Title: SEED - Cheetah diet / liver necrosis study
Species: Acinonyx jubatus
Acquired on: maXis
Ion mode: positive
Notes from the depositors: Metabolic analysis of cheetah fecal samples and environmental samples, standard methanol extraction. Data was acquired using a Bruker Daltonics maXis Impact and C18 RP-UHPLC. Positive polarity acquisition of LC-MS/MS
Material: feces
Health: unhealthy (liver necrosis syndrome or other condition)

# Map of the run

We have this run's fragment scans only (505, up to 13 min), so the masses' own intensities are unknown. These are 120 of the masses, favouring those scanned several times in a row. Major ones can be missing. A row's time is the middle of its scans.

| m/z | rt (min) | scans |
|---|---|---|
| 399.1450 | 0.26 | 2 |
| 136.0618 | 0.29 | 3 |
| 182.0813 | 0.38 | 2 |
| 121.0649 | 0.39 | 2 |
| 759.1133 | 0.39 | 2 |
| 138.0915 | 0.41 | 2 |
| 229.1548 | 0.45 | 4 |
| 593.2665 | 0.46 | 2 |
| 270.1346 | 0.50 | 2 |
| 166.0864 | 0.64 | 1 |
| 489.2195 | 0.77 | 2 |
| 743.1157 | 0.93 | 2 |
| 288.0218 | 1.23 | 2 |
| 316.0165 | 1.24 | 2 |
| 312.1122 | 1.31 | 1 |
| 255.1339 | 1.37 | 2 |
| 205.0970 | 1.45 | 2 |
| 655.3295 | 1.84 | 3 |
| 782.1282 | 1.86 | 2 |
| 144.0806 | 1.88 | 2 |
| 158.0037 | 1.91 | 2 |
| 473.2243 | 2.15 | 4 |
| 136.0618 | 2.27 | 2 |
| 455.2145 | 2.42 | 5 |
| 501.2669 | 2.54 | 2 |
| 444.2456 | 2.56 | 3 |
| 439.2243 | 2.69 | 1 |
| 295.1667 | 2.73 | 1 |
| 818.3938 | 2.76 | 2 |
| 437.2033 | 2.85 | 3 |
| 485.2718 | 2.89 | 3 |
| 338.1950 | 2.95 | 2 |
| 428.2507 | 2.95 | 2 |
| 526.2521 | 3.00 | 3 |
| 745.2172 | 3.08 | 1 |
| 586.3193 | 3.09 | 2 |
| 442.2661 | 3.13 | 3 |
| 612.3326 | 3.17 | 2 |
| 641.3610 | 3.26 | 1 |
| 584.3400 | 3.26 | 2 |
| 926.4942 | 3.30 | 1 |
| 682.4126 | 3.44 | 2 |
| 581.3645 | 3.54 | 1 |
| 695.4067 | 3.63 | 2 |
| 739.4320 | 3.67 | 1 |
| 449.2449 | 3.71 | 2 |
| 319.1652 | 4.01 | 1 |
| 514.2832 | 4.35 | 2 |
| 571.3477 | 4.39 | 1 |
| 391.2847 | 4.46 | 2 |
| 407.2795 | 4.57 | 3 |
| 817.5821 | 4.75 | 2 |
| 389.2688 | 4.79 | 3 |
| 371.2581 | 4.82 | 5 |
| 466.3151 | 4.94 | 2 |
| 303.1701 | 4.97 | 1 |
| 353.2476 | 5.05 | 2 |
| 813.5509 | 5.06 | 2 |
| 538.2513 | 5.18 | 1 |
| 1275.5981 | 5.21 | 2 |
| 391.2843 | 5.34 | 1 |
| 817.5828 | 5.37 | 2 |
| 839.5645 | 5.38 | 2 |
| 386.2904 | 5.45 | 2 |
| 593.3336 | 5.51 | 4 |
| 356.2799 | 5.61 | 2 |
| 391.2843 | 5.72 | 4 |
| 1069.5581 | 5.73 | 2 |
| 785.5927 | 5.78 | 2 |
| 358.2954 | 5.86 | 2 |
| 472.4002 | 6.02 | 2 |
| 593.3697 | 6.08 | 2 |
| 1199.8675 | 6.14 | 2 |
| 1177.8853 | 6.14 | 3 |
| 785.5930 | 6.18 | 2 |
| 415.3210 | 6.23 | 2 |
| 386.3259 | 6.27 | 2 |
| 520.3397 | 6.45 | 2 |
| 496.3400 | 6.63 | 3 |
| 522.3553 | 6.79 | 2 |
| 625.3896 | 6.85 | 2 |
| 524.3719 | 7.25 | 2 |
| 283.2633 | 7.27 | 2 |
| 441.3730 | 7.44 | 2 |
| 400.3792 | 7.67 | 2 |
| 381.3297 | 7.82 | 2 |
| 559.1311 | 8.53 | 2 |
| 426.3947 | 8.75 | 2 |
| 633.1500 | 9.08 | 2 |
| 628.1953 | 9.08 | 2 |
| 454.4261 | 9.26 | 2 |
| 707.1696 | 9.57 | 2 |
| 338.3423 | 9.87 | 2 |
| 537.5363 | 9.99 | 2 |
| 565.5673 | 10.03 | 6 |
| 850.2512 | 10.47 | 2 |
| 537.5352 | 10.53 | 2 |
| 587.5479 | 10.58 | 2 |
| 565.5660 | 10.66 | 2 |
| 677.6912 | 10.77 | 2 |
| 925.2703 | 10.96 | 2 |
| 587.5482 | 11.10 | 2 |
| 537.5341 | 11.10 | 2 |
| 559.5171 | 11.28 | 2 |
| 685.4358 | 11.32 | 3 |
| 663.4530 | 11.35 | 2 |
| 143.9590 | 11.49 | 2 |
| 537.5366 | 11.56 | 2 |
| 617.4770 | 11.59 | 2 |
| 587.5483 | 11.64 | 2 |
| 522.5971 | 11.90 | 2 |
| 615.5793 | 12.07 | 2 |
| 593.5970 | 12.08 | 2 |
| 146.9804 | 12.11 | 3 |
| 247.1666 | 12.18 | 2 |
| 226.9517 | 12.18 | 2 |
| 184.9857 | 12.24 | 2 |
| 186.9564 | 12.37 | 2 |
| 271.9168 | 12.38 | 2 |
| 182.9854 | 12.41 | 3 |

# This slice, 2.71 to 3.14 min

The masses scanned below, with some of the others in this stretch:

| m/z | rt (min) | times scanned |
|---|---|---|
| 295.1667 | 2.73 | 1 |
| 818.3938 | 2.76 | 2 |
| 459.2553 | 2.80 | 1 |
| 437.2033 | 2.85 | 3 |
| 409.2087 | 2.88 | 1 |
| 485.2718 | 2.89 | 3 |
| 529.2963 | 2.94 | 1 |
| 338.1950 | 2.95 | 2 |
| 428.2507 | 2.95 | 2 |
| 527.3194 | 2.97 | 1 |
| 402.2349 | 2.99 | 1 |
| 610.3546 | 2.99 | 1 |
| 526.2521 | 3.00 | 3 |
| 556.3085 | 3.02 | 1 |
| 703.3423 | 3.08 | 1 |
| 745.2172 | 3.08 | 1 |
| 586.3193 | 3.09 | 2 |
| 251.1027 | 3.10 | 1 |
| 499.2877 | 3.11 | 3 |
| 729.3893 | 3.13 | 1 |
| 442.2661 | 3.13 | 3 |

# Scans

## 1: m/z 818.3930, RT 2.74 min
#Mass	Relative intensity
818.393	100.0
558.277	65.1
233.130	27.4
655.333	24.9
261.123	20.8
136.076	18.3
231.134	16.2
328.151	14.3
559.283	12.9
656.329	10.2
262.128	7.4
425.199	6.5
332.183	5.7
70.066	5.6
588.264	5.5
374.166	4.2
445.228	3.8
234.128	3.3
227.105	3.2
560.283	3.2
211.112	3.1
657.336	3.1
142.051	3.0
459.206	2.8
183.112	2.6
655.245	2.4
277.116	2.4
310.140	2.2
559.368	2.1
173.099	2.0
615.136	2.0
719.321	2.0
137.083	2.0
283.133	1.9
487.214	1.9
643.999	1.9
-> Tentative composition C38H56N7O13+.
Peak assignments:
  m/z 136.076 C8H10NO+
  m/z 211.112 C15H15O+
  m/z 227.105 C11H11N6+
  m/z 231.134 C10H19N2O4+
  m/z 234.128 C17H16N+
  m/z 261.123 C14H17N2O3+
  m/z 558.277 C24H40N5O10+
  m/z 818.393 C38H56N7O13+ (precursor)

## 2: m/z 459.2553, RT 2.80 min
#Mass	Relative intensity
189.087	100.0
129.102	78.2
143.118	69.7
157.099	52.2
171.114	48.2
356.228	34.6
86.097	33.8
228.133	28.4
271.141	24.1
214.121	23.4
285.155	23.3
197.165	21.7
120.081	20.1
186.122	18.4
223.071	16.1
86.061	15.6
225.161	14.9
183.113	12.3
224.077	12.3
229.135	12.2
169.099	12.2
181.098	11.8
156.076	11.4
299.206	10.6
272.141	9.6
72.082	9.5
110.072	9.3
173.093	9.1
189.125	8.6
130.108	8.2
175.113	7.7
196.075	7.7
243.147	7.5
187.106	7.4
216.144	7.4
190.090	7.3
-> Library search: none. No confident formula. Low-mass fragments fit 156.076 C6H10N3O2+, 143.118 C7H15N2O+, 120.081 C8H10N+, 86.097 C5H12N+. Possible markers: 120.081 (phenylalanine immonium), 86.097 (leucine or isoleucine immonium).

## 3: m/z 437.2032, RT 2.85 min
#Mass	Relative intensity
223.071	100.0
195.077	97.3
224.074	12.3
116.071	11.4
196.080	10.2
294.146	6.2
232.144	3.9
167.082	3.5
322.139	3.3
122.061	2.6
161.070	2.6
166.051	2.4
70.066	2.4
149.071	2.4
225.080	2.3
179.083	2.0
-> Tentative composition C20H29N4O7+.
Peak assignments:
  m/z 116.071 C5H10NO2+
  m/z 195.077 C9H11N2O3+
  m/z 223.071 C10H11N2O4+
  m/z 294.146 C14H20N3O4+

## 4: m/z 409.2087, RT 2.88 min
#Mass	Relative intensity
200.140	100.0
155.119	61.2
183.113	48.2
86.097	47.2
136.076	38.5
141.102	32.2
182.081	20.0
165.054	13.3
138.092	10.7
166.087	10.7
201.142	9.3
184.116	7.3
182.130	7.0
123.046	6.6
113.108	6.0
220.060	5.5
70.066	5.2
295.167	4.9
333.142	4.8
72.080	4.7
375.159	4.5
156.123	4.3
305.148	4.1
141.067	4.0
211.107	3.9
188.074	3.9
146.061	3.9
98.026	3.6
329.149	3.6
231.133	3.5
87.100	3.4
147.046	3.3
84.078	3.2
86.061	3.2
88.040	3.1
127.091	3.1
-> [M+H]+ of C19H28N4O6; a weak lead is Asn-Leu-Tyr, CC(C)CC(NC(=O)C(N)CC(N)=O)C(=O)NC(Cc1ccc(O)cc1)C(=O)O or something close to it. Class: Polypeptides.
Peak assignments:
  m/z 70.066 C4H8N+
  m/z 72.080 C4H10N+
  m/z 86.097 C5H12N+
  m/z 113.108 C6H13N2+
  m/z 136.076 C8H10NO+
  m/z 138.092 C8H12NO+
  m/z 141.102 C7H13N2O+
  m/z 155.119 C8H15N2O+
  m/z 165.054 C9H9O3+
  m/z 166.087 C9H12NO2+
  m/z 182.081 C9H12NO3+
  m/z 182.130 C9H16N3O+
  m/z 183.113 C9H15N2O2+
  m/z 200.140 C9H18N3O2+
Possible structures for C19H28N4O6 [M+H]+ (probability):
  Asn-Leu-Tyr, CC(C)CC(NC(=O)C(N)CC(N)=O)C(=O)NC(Cc1ccc(O)cc1)C(=O)O: 42%
  Asn-Ile-Tyr, CCC(C)C(NC(=O)C(N)CC(N)=O)C(=O)NC(Cc1ccc(O)cc1)C(=O)O: 10%
  not listed: 48%

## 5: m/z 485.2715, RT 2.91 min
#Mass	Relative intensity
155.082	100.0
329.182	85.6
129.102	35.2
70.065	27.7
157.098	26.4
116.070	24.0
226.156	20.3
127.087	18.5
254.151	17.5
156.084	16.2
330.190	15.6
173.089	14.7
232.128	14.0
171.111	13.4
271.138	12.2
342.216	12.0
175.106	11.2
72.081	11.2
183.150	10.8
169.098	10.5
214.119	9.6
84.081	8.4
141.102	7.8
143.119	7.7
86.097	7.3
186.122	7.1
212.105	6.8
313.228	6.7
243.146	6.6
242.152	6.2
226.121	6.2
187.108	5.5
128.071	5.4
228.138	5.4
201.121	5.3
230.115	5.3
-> Ion C21H37N6O7+, likely [M+H]+ of C21H36N6O7; structure open.
Peak assignments:
  m/z 70.065 C4H8N+
  m/z 72.081 C4H10N+
  m/z 84.081 C5H10N+
  m/z 86.097 C5H12N+
  m/z 116.070 C5H10NO2+
  m/z 127.087 C6H11N2O+
  m/z 128.071 C6H10NO2+
  m/z 129.102 C6H13N2O+
  m/z 141.102 C7H13N2O+
  m/z 143.119 C7H15N2O+
  m/z 155.082 C7H11N2O2+
  m/z 157.098 C7H13N2O2+
  m/z 169.098 C8H13N2O2+
  m/z 183.150 C10H19N2O+
  m/z 187.108 C8H15N2O3+
  m/z 214.119 C9H16N3O3+
  m/z 226.156 C11H20N3O2+
  m/z 228.138 C15H18NO+
  m/z 243.146 C10H19N4O3+
  m/z 254.151 C12H20N3O3+
  m/z 329.182 C14H25N4O5+
  m/z 330.190 C14H26N4O5+•

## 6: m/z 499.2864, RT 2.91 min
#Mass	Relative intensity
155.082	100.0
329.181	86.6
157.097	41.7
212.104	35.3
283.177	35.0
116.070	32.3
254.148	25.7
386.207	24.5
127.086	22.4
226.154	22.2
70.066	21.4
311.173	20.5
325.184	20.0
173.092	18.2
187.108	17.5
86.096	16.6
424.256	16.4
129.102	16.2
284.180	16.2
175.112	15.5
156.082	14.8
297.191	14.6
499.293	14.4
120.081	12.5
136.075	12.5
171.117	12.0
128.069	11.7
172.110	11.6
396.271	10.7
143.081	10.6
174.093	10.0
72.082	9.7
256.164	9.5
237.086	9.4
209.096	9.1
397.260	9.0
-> [M+H]+ of C22H38N6O7; a weak lead is CC(NC(=O)C(NC(=O)CNC(=O)C1CCCN1C(=O)C(N)C(C)C)C(C)C)C(=O)NCC(=O)O or something close to it. Class: Polypeptides.
Peak assignments:
  m/z 70.066 C4H8N+
  m/z 86.096 C5H12N+
  m/z 120.081 C8H10N+
  m/z 127.086 C6H11N2O+
  m/z 129.102 C6H13N2O+
  m/z 136.075 C8H10NO+
  m/z 143.081 C6H11N2O2+
  m/z 155.082 C7H11N2O2+
  m/z 156.082 C11H10N+
  m/z 157.097 C7H13N2O2+
  m/z 171.117 C13H15+
  m/z 173.092 C7H13N2O3+
  m/z 175.112 C12H15O+
  m/z 187.108 C8H15N2O3+
  m/z 209.096 C15H13O+
  m/z 212.104 C9H14N3O3+
  m/z 237.086 C11H13N2O4+
  m/z 283.177 C13H23N4O3+
  m/z 297.191 C13H29O7+
  m/z 311.173 C16H25NO5+•
  m/z 329.181 C14H25N4O5+
  m/z 424.256 C20H34N5O5+ loss of C2H5NO2
  m/z 499.293 C22H39N6O7+ (precursor)

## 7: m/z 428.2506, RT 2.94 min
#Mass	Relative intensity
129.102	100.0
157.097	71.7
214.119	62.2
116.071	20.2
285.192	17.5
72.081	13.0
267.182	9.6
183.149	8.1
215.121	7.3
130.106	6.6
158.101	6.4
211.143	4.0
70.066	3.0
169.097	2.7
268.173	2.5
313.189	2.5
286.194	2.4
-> [M+H]+ of C19H33N5O6; a weak lead is CC(C)C(NC(=O)CN)C(=O)NCC(=O)NC(C(=O)N1CCCC1C(=O)O)C(C)C or something close to it. Class: Polypeptides.
Peak assignments:
  m/z 72.081 C4H10N+
  m/z 116.071 C5H10NO2+
  m/z 129.102 C6H13N2O+
  m/z 157.097 C7H13N2O2+
  m/z 183.149 C10H19N2O+
  m/z 214.119 C9H16N3O3+
  m/z 267.182 C13H23N4O2+
  m/z 285.192 C13H25N4O3+

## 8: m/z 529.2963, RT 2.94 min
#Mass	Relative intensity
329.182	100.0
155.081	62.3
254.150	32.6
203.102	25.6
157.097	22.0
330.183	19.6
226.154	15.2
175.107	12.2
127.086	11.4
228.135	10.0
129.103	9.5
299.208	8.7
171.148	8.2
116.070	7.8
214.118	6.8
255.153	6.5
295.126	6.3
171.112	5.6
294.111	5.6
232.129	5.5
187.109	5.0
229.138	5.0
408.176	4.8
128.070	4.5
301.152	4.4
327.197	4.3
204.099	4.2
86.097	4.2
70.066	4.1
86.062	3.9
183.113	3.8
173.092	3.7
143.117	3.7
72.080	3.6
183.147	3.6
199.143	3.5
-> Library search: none. No confident formula. Low-mass fragments fit 157.097 C7H13N2O2+, 155.081 C7H11N2O2+.

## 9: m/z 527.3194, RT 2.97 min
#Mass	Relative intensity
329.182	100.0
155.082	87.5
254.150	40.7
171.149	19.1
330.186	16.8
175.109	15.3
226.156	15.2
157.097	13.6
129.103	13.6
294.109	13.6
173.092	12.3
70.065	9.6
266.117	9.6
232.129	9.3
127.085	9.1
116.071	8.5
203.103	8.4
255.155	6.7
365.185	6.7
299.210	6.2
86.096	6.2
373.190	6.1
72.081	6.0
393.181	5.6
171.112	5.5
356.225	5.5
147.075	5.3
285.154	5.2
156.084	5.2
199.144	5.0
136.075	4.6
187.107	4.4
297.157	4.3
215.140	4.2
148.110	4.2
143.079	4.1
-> Ion C24H43N6O7+, likely [M+H]+ of C24H42N6O7; structure open.
Peak assignments:
  m/z 70.065 C4H8N+
  m/z 72.081 C4H10N+
  m/z 86.096 C5H12N+
  m/z 116.071 C5H10NO2+
  m/z 129.103 C6H13N2O+
  m/z 136.075 C8H10NO+
  m/z 155.082 C7H11N2O2+
  m/z 157.097 C7H13N2O2+
  m/z 171.112 C8H15N2O2+
  m/z 171.149 C9H19N2O+
  m/z 173.092 C7H13N2O3+
  m/z 175.109 C7H15N2O3+
  m/z 187.107 C8H15N2O3+
  m/z 199.144 C10H19N2O2+
  m/z 203.103 C8H15N2O4+
  m/z 215.140 C10H19N2O3+
  m/z 226.156 C11H20N3O2+
  m/z 232.129 C9H18N3O4+
  m/z 254.150 C12H20N3O3+
  m/z 266.117 C17H16NO2+
  m/z 294.109 C13H16N3O5+
  m/z 297.157 C13H21N4O4+
  m/z 329.182 C14H25N4O5+

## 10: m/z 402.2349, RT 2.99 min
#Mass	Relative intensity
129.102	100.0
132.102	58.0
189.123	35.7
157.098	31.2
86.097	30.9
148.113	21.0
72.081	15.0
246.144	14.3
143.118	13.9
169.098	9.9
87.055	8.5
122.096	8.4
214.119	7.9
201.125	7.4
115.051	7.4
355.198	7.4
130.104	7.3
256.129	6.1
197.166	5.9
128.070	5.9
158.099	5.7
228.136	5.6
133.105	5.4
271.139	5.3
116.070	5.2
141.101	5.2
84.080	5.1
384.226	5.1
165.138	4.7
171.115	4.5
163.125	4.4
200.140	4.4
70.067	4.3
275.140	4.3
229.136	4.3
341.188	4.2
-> Ion C17H32N5O6+, likely [M+H]+ of C17H31N5O6; structure open.
Peak assignments:
  m/z 72.081 C4H10N+
  m/z 84.080 C5H10N+
  m/z 86.097 C5H12N+
  m/z 87.055 C3H7N2O+
  m/z 115.051 C4H7N2O2+
  m/z 122.096 C8H12N+
  m/z 128.070 C6H10NO2+
  m/z 129.102 C6H13N2O+
  m/z 132.102 C6H14NO2+
  m/z 143.118 C7H15N2O+
  m/z 148.113 C10H14N+
  m/z 157.098 C7H13N2O2+
  m/z 165.138 C10H17N2+
  m/z 169.098 C8H13N2O2+
  m/z 189.123 C8H17N2O3+
  m/z 200.140 C9H18N3O2+
  m/z 214.119 C9H16N3O3+
  m/z 246.144 C10H20N3O4+
  m/z 256.129 C11H18N3O4+
  m/z 275.140 C15H19N2O3+
  m/z 355.198 C16H27N4O5+ loss of CH5NO
Possible structures for C17H31N5O6 [M+H]+ (probability):
  CC(C)CC(NC(=O)CNC(=O)CNC(=O)C(NC(=O)CN)C(C)C)C(=O)O (in silico): 19%
  not listed: 81%

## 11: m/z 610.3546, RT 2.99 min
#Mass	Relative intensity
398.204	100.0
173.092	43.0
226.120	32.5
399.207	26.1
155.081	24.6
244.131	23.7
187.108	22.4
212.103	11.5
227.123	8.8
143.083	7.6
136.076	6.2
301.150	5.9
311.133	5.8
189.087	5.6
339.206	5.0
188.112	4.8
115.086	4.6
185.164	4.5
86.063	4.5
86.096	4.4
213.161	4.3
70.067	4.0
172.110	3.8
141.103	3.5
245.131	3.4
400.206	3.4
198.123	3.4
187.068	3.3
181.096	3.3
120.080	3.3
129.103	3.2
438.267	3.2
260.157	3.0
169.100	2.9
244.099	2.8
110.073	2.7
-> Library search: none. No confident formula. Low-mass fragments fit 173.092 C7H13N2O3+, 136.076 C8H10NO+.

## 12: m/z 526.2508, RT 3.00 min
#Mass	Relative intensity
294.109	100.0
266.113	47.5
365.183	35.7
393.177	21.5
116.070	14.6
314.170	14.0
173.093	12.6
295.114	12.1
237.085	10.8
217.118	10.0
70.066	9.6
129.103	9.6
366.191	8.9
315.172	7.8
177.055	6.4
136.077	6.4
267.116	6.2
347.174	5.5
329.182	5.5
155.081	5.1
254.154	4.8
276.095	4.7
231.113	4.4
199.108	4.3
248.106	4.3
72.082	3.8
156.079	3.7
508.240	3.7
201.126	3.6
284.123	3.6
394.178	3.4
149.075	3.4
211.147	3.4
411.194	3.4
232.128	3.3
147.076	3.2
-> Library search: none. Candidate ion formulas, none certain: C23H36N5O9+, score 0.23. Low-mass fragments fit 129.103 C6H13N2O+, 116.070 C5H10NO2+.

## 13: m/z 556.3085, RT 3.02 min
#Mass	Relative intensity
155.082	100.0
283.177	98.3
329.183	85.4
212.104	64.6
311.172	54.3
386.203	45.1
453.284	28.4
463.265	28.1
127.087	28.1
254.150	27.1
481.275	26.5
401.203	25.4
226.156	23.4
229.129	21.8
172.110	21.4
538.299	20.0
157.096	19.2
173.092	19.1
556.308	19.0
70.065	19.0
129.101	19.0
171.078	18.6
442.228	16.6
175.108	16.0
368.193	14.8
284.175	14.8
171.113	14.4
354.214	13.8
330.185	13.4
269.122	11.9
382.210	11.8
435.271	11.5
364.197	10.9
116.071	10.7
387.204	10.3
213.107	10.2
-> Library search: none. No confident formula. Neutral losses: H2O to 538.299, C2H5NO2 to 481.275. Low-mass fragments fit 173.092 C7H13N2O3+, 171.113 C8H15N2O2+, 155.082 C7H11N2O2+, 116.071 C5H10NO2+, 70.065 C4H8N+. Possible markers: 70.065 (proline immonium).

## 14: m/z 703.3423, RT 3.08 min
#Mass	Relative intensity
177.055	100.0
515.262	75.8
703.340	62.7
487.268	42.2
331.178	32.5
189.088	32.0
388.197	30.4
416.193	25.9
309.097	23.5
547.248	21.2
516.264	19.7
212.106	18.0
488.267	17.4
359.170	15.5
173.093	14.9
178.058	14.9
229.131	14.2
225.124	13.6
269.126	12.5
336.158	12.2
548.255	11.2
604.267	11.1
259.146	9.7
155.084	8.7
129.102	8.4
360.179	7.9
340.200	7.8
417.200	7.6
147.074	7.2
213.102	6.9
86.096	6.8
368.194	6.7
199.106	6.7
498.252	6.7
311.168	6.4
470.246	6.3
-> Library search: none. No confident formula. Low-mass fragments fit 173.093 C7H13N2O3+, 129.102 C6H13N2O+, 86.096 C5H12N+.

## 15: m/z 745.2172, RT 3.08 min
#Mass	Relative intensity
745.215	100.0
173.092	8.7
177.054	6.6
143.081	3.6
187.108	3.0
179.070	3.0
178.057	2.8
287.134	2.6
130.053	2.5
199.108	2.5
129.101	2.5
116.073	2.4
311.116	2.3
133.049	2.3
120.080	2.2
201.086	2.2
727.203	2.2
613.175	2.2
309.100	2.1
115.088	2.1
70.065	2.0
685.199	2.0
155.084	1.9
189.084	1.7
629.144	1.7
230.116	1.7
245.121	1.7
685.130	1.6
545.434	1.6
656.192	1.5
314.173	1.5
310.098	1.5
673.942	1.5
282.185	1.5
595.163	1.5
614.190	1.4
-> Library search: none. No confident formula. Neutral losses: C5H8O4 to 613.175. Low-mass fragments fit 173.092 C7H13N2O3+, 70.065 C4H8N+. Possible markers: 70.065 (proline immonium).

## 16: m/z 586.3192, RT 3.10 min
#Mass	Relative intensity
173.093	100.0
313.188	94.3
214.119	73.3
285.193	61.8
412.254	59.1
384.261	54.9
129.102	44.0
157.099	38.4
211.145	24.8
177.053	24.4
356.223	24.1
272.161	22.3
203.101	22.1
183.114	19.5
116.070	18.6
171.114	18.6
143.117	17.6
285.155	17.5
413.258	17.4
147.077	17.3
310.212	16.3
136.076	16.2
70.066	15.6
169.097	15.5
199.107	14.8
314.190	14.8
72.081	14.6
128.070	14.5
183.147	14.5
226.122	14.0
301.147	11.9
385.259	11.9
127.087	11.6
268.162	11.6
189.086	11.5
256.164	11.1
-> Ion C25H44N7O9+, likely [M+H]+ of C25H43N7O9; structure open. A better scan would help confirm this.
Peak assignments:
  m/z 70.066 C4H8N+
  m/z 72.081 C4H10N+
  m/z 127.087 C6H11N2O+
  m/z 128.070 C6H10NO2+
  m/z 129.102 C6H13N2O+
  m/z 136.076 C8H10NO+
  m/z 143.117 C7H15N2O+
  m/z 147.077 C5H11N2O3+
  m/z 169.097 C8H13N2O2+
  m/z 171.114 C8H15N2O2+
  m/z 173.093 C7H13N2O3+
  m/z 177.053 C6H5N6O+
  m/z 199.107 C9H15N2O3+
  m/z 214.119 C9H16N3O3+
  m/z 226.122 C15H16NO+
  m/z 256.164 C10H20N6O2+•
  m/z 268.162 C8H22N5O5+
  m/z 272.161 C12H22N3O4+
  m/z 301.147 C7H21N6O7+
  m/z 310.212 C16H28N3O3+
  m/z 313.188 C14H25N4O4+

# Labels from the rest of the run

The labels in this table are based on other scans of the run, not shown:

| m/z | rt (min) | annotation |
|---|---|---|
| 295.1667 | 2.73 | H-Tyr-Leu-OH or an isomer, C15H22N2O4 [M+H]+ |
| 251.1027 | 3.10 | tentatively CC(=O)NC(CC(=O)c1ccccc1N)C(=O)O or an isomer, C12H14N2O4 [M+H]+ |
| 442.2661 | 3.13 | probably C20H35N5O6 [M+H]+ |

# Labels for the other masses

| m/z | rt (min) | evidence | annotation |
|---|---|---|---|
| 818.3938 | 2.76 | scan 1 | tentatively C38H56N7O13+ |
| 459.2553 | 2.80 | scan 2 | unassigned |
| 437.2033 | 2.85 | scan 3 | tentatively C20H29N4O7+ |
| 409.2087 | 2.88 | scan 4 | tentatively Asn-Leu-Tyr or an isomer, C19H28N4O6 [M+H]+ |
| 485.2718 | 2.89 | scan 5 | probably C21H36N6O7 [M+H]+ |
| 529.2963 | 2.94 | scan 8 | unassigned |
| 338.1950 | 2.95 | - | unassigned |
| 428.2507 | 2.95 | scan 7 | tentatively CC(C)C(NC(=O)CN)C(=O)NCC(=O)NC(C(=O)N1CCCC1C(=O)O)C(C)C or an isomer, C19H33N5O6 [M+H]+ |
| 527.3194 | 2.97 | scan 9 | probably C24H42N6O7 [M+H]+ |
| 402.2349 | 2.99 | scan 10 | probably C17H31N5O6 [M+H]+ |
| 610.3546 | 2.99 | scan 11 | unassigned |
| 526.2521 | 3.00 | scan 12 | unassigned |
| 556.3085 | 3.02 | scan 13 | unassigned |
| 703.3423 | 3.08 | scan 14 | unassigned |
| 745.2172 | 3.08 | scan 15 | unassigned |
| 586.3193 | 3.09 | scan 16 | probably C25H43N7O9 [M+H]+ |
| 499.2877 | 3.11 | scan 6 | tentatively CC(NC(=O)C(NC(=O)CNC(=O)C1CCCN1C(=O)C(N)C(C)C)C(C)C)C(=O)NCC(=O)O or an isomer, C22H38N6O7 [M+H]+ |
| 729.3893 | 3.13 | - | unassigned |